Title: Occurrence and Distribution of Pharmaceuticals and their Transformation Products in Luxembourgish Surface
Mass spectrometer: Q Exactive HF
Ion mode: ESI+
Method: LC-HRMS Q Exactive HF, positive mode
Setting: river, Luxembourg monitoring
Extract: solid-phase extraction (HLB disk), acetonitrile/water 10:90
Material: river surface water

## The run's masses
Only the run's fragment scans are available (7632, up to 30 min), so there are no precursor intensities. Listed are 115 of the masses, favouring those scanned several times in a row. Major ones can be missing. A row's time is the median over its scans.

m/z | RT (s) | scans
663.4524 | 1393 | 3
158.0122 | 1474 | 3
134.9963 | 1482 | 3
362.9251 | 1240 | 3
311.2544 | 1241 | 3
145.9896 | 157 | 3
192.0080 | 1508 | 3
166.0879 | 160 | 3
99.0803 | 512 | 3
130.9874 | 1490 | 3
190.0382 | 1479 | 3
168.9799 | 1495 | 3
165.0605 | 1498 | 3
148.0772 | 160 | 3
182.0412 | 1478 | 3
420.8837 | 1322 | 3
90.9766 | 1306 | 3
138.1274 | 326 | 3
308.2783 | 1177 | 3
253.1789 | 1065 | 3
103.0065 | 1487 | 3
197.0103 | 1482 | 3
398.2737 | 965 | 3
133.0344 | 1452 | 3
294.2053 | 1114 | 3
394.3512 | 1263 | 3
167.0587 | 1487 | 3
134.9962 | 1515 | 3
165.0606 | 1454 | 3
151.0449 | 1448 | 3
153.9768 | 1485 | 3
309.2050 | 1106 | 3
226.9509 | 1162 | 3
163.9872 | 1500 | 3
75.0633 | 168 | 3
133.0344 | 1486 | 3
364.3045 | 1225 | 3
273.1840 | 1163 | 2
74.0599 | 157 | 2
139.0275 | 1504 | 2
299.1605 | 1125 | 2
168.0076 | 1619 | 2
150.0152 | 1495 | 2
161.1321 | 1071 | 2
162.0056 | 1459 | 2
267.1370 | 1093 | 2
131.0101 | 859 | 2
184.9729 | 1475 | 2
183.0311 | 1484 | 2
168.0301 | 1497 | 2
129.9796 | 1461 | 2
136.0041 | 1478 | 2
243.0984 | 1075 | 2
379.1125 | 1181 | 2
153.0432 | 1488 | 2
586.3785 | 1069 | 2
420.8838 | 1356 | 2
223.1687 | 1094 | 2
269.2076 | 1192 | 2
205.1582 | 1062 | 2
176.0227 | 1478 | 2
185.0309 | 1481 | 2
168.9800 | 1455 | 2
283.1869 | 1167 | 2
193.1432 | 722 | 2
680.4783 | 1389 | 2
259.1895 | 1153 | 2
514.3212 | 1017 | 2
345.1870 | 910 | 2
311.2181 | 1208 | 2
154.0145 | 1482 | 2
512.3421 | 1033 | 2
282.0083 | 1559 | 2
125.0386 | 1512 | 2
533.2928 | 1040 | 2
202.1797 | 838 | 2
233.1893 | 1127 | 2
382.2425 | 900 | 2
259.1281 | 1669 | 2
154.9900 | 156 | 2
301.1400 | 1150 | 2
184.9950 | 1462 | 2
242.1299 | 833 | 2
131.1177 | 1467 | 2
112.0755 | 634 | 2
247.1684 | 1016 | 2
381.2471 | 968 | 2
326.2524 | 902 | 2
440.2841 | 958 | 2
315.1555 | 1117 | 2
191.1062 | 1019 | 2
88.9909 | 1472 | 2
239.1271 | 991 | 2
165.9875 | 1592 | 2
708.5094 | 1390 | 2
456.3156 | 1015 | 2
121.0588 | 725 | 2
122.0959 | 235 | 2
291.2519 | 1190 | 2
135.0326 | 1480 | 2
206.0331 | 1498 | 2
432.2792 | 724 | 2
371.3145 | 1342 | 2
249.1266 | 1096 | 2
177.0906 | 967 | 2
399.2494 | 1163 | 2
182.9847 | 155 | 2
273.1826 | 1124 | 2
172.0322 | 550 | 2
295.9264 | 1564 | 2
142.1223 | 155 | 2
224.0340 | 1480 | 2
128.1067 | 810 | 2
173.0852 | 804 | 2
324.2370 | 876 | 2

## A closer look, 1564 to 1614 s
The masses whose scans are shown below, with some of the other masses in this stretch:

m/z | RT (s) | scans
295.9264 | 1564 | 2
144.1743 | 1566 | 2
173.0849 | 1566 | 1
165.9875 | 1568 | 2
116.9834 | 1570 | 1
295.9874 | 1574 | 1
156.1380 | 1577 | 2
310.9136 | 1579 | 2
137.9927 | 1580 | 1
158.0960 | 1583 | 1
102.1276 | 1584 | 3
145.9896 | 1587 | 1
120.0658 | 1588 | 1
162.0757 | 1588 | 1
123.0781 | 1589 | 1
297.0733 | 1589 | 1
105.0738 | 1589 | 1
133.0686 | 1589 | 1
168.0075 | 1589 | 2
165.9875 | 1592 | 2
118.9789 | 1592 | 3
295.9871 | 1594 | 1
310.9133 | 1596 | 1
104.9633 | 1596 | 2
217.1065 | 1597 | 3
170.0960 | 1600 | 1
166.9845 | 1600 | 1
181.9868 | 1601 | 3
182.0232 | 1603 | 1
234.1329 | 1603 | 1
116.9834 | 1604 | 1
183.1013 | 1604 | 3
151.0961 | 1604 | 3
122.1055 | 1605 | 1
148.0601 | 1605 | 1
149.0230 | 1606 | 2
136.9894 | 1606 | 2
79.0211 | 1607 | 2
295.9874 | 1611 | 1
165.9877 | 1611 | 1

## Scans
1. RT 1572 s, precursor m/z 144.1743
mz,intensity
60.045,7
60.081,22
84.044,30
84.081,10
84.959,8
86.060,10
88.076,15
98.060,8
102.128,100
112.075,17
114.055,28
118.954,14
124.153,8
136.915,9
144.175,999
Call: Likely formula C9H21N ([M+H]+, ion C9H22N+). (p = 0.98). Class: Organonitrogen compounds.
Assigned peaks:
144.175: C9H22N+ precursor
102.128: C6H16N+ (C3H6 lost)
60.081: C3H10N+ (C6H12 lost)
Candidates for C9H21N [M+H]+, with the chance of each:
Tripropylamine, CCCN(CCC)CCC (0.58)
other (0.42)

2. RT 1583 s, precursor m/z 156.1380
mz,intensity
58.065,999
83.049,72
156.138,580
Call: [M+H]+ of C9H17NO; a weak lead is Triacetonamine, CC1(C)CC(=O)CC(C)(C)N1 or something close to it. (p = 0.66). Class: Piperidines.
Assigned peaks:
156.138: C9H18NO+ precursor
83.049: C5H7O+ (C4H11N lost)
58.065: C3H8N+ (C6H10O lost)
Candidates for C9H17NO [M+H]+, with the chance of each:
Triacetonamine, CC1(C)CC(=O)CC(C)(C)N1 (0.42)
other (0.58)

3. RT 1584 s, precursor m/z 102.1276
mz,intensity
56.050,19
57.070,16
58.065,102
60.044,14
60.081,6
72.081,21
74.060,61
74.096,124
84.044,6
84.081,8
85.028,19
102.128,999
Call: Likely formula C6H15N ([M+H]+, ion C6H16N+). (p = 0.90). Class: Organonitrogen compounds.
Assigned peaks:
102.128: C6H16N+ precursor
74.096: C4H12N+ (C2H4 lost)
72.081: C4H10N+ (C2H6 lost)
60.081: C3H10N+ (C3H6 lost)
58.065: C3H8N+ (C3H8 lost)
57.070: C4H9+ (C2H7N lost)
Candidates for C6H15N [M+H]+, with the chance of each:
Triethylamine, CCN(CC)CC (0.33)
other (0.67)

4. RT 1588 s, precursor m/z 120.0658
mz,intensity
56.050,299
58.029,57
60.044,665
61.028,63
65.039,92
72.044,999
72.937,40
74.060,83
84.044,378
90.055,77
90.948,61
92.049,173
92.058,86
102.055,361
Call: Likely formula C4H9NO3 ([M+H]+, ion C4H10NO3+). (p = 0.86).
Assigned peaks:
102.055: C4H8NO2+ (H2O lost)
90.055: C3H8NO2+ (CH2O lost)
84.044: C4H6NO+ (2 H2O lost)
74.060: C3H8NO+ (CH2O2 lost)
72.044: C3H6NO+ (CH4O2 lost)
61.028: C2H5O2+ (C2H5NO lost)
60.044: C2H6NO+ (C2H4O2 lost)
58.029: C2H4NO+ (C2H6O2 lost)
56.050: C3H6N+ (CH2O2 + H2O lost)
Candidates for C4H9NO3 [M+H]+, with the chance of each:
3-amino-2,4-dihydroxybutanal, NC(CO)C(O)C=O (0.34)
4-aminooxolane-2,3-diol, NC1COC(O)C1O (0.04)
3-(methoxyimino)propane-1,2-diol, CON=CC(O)CO (0.04)
other (0.58)

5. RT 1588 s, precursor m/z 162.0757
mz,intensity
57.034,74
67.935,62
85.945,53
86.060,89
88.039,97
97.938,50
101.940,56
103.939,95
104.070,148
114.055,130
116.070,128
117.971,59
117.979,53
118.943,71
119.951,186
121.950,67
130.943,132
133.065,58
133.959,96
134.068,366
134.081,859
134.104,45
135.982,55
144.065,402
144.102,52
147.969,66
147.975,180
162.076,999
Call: Ion formula probably C6H12NO4+. This spectrum alone may not be enough to confirm it. (p = 0.82).
Assigned peaks:
162.076: C6H12NO4+ precursor
144.065: C6H10NO3+ (H2O lost)
134.081: C5H12NO3+ (CO lost)
116.070: C5H10NO2+ (CH2O2 lost)
114.055: C5H8NO2+ (CH4O2 lost)
104.070: C4H10NO2+ (C2H2O2 lost)
88.039: C3H6NO2+ (C3H6O2 lost)
86.060: C4H8NO+ (C2H4O3 lost)
57.034: C3H5O+

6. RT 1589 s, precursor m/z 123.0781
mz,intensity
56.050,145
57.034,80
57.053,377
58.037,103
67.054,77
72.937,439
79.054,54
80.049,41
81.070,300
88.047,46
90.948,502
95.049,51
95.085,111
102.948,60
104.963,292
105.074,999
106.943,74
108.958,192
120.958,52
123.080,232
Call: Fragments with one fitting formula: 81.070 C6H9+, 79.054 C6H7+, 67.054 C5H7+, 57.034 C3H5O+, 56.050 C3H6N+.

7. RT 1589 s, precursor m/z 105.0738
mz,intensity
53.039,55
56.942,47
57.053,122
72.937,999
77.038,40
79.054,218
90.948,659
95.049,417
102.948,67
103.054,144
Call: Ion formula probably C4H10NO2+. What was isolated is the M+1 isotope of that ion.

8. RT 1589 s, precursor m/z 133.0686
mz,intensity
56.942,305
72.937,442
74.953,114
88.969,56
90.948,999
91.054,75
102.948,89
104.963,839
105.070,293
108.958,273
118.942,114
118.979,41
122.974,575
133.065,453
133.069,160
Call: Not annotated.

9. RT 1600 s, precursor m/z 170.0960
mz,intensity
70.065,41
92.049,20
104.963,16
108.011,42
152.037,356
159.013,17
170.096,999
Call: Reads as calcium adduct ion (CaC6H16N3+). (p = 0.72)

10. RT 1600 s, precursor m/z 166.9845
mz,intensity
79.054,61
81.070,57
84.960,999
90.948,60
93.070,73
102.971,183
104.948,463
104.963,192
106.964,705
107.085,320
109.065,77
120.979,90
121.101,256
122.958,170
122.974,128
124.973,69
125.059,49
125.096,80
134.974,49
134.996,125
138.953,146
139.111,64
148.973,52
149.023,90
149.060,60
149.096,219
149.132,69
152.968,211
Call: Reads as nickel adduct ion (NiC3H9O4+). (p = 0.69)

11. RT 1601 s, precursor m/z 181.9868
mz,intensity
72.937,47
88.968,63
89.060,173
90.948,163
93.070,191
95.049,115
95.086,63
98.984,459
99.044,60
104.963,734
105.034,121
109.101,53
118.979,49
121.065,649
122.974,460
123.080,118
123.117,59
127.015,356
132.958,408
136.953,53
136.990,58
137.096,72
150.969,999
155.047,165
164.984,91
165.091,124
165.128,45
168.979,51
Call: Reads as iron adduct ion (FeC3H10O5+). (p = 0.88)

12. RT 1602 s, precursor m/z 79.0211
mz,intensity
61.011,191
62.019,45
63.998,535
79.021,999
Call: Dimethyl sulfoxide, C[S+](C)[O-]; C2H6OS, [M+H]+. No standard was run. (p = 0.90).
Assigned peaks:
79.021: C2H7OS+ precursor
61.011: C2H5S+ (H2O lost)
Candidates for C2H6OS [M+H]+, with the chance of each:
Dimethyl sulfoxide, C[S+](C)[O-] (0.90)
other (0.10)

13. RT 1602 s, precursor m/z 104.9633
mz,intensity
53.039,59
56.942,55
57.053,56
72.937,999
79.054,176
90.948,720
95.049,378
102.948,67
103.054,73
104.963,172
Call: Reads as iron adduct ion (FeCH5O2+). (p = 0.97)

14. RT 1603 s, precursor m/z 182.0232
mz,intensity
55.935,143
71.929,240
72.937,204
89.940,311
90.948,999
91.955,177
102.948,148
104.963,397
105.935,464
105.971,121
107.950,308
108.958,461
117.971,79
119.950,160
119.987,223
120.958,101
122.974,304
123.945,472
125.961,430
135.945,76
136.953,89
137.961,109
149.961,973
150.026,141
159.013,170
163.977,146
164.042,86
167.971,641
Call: Likely inorganic or metal-containing ion. (p = 0.80)

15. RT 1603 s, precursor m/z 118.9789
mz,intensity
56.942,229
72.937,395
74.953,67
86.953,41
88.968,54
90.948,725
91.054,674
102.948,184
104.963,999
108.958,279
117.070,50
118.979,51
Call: Losses from the precursor: C2H4 to 90.948, C2H6O to 72.937.

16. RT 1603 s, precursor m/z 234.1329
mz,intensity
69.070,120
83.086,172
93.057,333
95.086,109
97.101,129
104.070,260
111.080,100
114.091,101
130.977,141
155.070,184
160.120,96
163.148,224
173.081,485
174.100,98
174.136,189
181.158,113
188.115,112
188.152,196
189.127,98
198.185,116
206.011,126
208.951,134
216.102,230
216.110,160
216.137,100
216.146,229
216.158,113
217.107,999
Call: Ion formula probably C10H20NO5+. (p = 0.81).
Assigned peaks:
217.107: C10H17O5+ (NH3 lost)
173.081: C8H13O4+ (C2H7NO lost)
155.070: C8H11O3+
114.091: C6H12NO+
111.080: C7H11O+
104.070: C4H10NO2+
97.101: C7H13+
95.086: C7H11+
93.057: C6H7N+•
83.086: C6H11+
69.070: C5H9+

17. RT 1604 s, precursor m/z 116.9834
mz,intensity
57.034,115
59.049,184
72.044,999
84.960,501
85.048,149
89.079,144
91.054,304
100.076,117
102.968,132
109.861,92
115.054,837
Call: Likely inorganic or metal-containing ion. This scan alone may not settle the call. (p = 0.75)

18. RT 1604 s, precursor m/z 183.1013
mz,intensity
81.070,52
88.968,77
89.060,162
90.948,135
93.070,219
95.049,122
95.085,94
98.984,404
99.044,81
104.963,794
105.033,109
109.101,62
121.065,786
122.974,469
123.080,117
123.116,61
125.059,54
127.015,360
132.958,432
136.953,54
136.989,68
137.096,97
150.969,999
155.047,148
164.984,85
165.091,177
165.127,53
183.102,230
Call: Likely formula C10H14O3 ([M+H]+, ion C10H15O3+). Some main peaks are unassigned, so the spectrum may be mixed.

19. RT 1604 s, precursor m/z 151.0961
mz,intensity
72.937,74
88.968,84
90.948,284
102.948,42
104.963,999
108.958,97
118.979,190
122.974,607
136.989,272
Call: Likely formula C6H14O4 ([M+H]+, ion C6H15O4+). Some main peaks are unassigned, so the spectrum may be mixed.

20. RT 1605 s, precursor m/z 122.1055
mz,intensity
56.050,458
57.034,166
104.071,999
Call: Unknown.

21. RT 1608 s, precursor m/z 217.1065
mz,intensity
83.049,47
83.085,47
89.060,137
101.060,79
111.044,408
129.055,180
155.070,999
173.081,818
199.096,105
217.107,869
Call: [M+H]+ of C10H16O5; a weak lead is Lactone G (AA-DEG), O=C1CCCCC(=O)OCCOCCO1 or something close to it. (p = 0.61).
Assigned peaks:
217.107: C10H17O5+ precursor
199.096: C10H15O4+ (H2O lost)
173.081: C8H13O4+ (C2H4O lost)
155.070: C8H11O3+ (C2H6O2 lost)
129.055: C6H9O3+ (C4H8O2 lost)
111.044: C6H7O2+
101.060: C5H9O2+
89.060: C4H9O2+
83.085: C6H11+
83.049: C5H7O+
Candidates for C10H16O5 [M+H]+, with the chance of each:
Lactone G (AA-DEG), O=C1CCCCC(=O)OCCOCCO1 (0.31)
other (0.69)

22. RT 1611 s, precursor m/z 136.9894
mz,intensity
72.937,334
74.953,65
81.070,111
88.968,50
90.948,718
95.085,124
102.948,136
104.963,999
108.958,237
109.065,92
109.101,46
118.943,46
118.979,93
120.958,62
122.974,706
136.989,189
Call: Likely inorganic or metal-containing ion. (p = 0.80)

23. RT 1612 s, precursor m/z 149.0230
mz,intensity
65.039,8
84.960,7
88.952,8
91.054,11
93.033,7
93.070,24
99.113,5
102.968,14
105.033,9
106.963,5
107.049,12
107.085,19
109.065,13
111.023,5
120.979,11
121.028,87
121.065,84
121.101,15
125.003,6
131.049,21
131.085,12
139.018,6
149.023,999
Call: Composition C8H5O3+; not identified further. This scan alone may not settle the call.

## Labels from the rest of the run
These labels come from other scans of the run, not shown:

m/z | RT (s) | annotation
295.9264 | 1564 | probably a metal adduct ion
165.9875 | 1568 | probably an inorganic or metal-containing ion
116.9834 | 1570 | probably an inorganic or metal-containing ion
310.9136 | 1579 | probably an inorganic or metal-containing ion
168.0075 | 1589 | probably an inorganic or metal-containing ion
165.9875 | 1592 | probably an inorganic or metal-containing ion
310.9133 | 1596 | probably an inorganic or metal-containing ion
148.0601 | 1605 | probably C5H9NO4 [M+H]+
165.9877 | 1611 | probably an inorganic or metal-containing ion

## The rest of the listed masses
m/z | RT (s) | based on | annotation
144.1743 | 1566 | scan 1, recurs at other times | probably C9H21N [M+H]+ (perhaps background, or a peak's tail)
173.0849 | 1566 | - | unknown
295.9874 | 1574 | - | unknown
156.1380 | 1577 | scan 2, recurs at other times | tentatively Triacetonamine or an isomer, C9H17NO [M+H]+, usually a lab contaminant (perhaps background, or a peak's tail)
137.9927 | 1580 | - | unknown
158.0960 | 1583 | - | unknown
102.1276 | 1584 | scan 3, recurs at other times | probably C6H15N [M+H]+ (perhaps background, or a peak's tail)
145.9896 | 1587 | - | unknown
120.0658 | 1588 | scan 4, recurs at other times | probably C4H9NO3 [M+H]+ (perhaps background, or a peak's tail)
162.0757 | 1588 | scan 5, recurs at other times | tentatively C6H12NO4+ (perhaps background, or a peak's tail)
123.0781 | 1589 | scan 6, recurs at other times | unknown (perhaps background, or a peak's tail)
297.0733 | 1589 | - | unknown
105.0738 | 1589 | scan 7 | perhaps an isotope peak of C4H10NO2+
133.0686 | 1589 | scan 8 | unknown
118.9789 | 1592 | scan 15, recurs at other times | unknown (perhaps background, or a peak's tail)
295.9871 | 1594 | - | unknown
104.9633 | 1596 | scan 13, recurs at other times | probably an iron adduct ion (perhaps background, or a peak's tail)
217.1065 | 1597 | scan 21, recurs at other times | tentatively Lactone G (AA-DEG) or an isomer, C10H16O5 [M+H]+, usually a lab contaminant (perhaps background, or a peak's tail)
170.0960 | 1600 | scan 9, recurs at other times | probably a calcium adduct ion (perhaps background, or a peak's tail)
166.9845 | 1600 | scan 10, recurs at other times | probably a nickel adduct ion (perhaps background, or a peak's tail)
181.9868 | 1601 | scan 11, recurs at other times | probably an iron adduct ion (perhaps background, or a peak's tail)
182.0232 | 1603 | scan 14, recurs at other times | probably an inorganic or metal-containing ion (perhaps background, or a peak's tail)
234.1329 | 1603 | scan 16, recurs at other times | tentatively C10H20NO5+ (perhaps background, or a peak's tail)
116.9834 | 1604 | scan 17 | probably an inorganic or metal-containing ion
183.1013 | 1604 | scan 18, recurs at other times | probably C10H14O3 [M+H]+ (the spectrum may be mixed) (perhaps background, or a peak's tail)
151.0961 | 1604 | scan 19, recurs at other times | probably C6H14O4 [M+H]+ (the spectrum may be mixed) (perhaps background, or a peak's tail)
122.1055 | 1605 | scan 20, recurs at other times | unknown (perhaps background, or a peak's tail)
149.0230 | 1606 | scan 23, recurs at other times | probably C8H5O3+ (perhaps background, or a peak's tail)
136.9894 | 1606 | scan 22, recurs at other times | probably an inorganic or metal-containing ion (perhaps background, or a peak's tail)
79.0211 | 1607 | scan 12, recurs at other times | Dimethyl sulfoxide, C2H6OS [M+H]+, usually a lab contaminant (perhaps background, or a peak's tail)
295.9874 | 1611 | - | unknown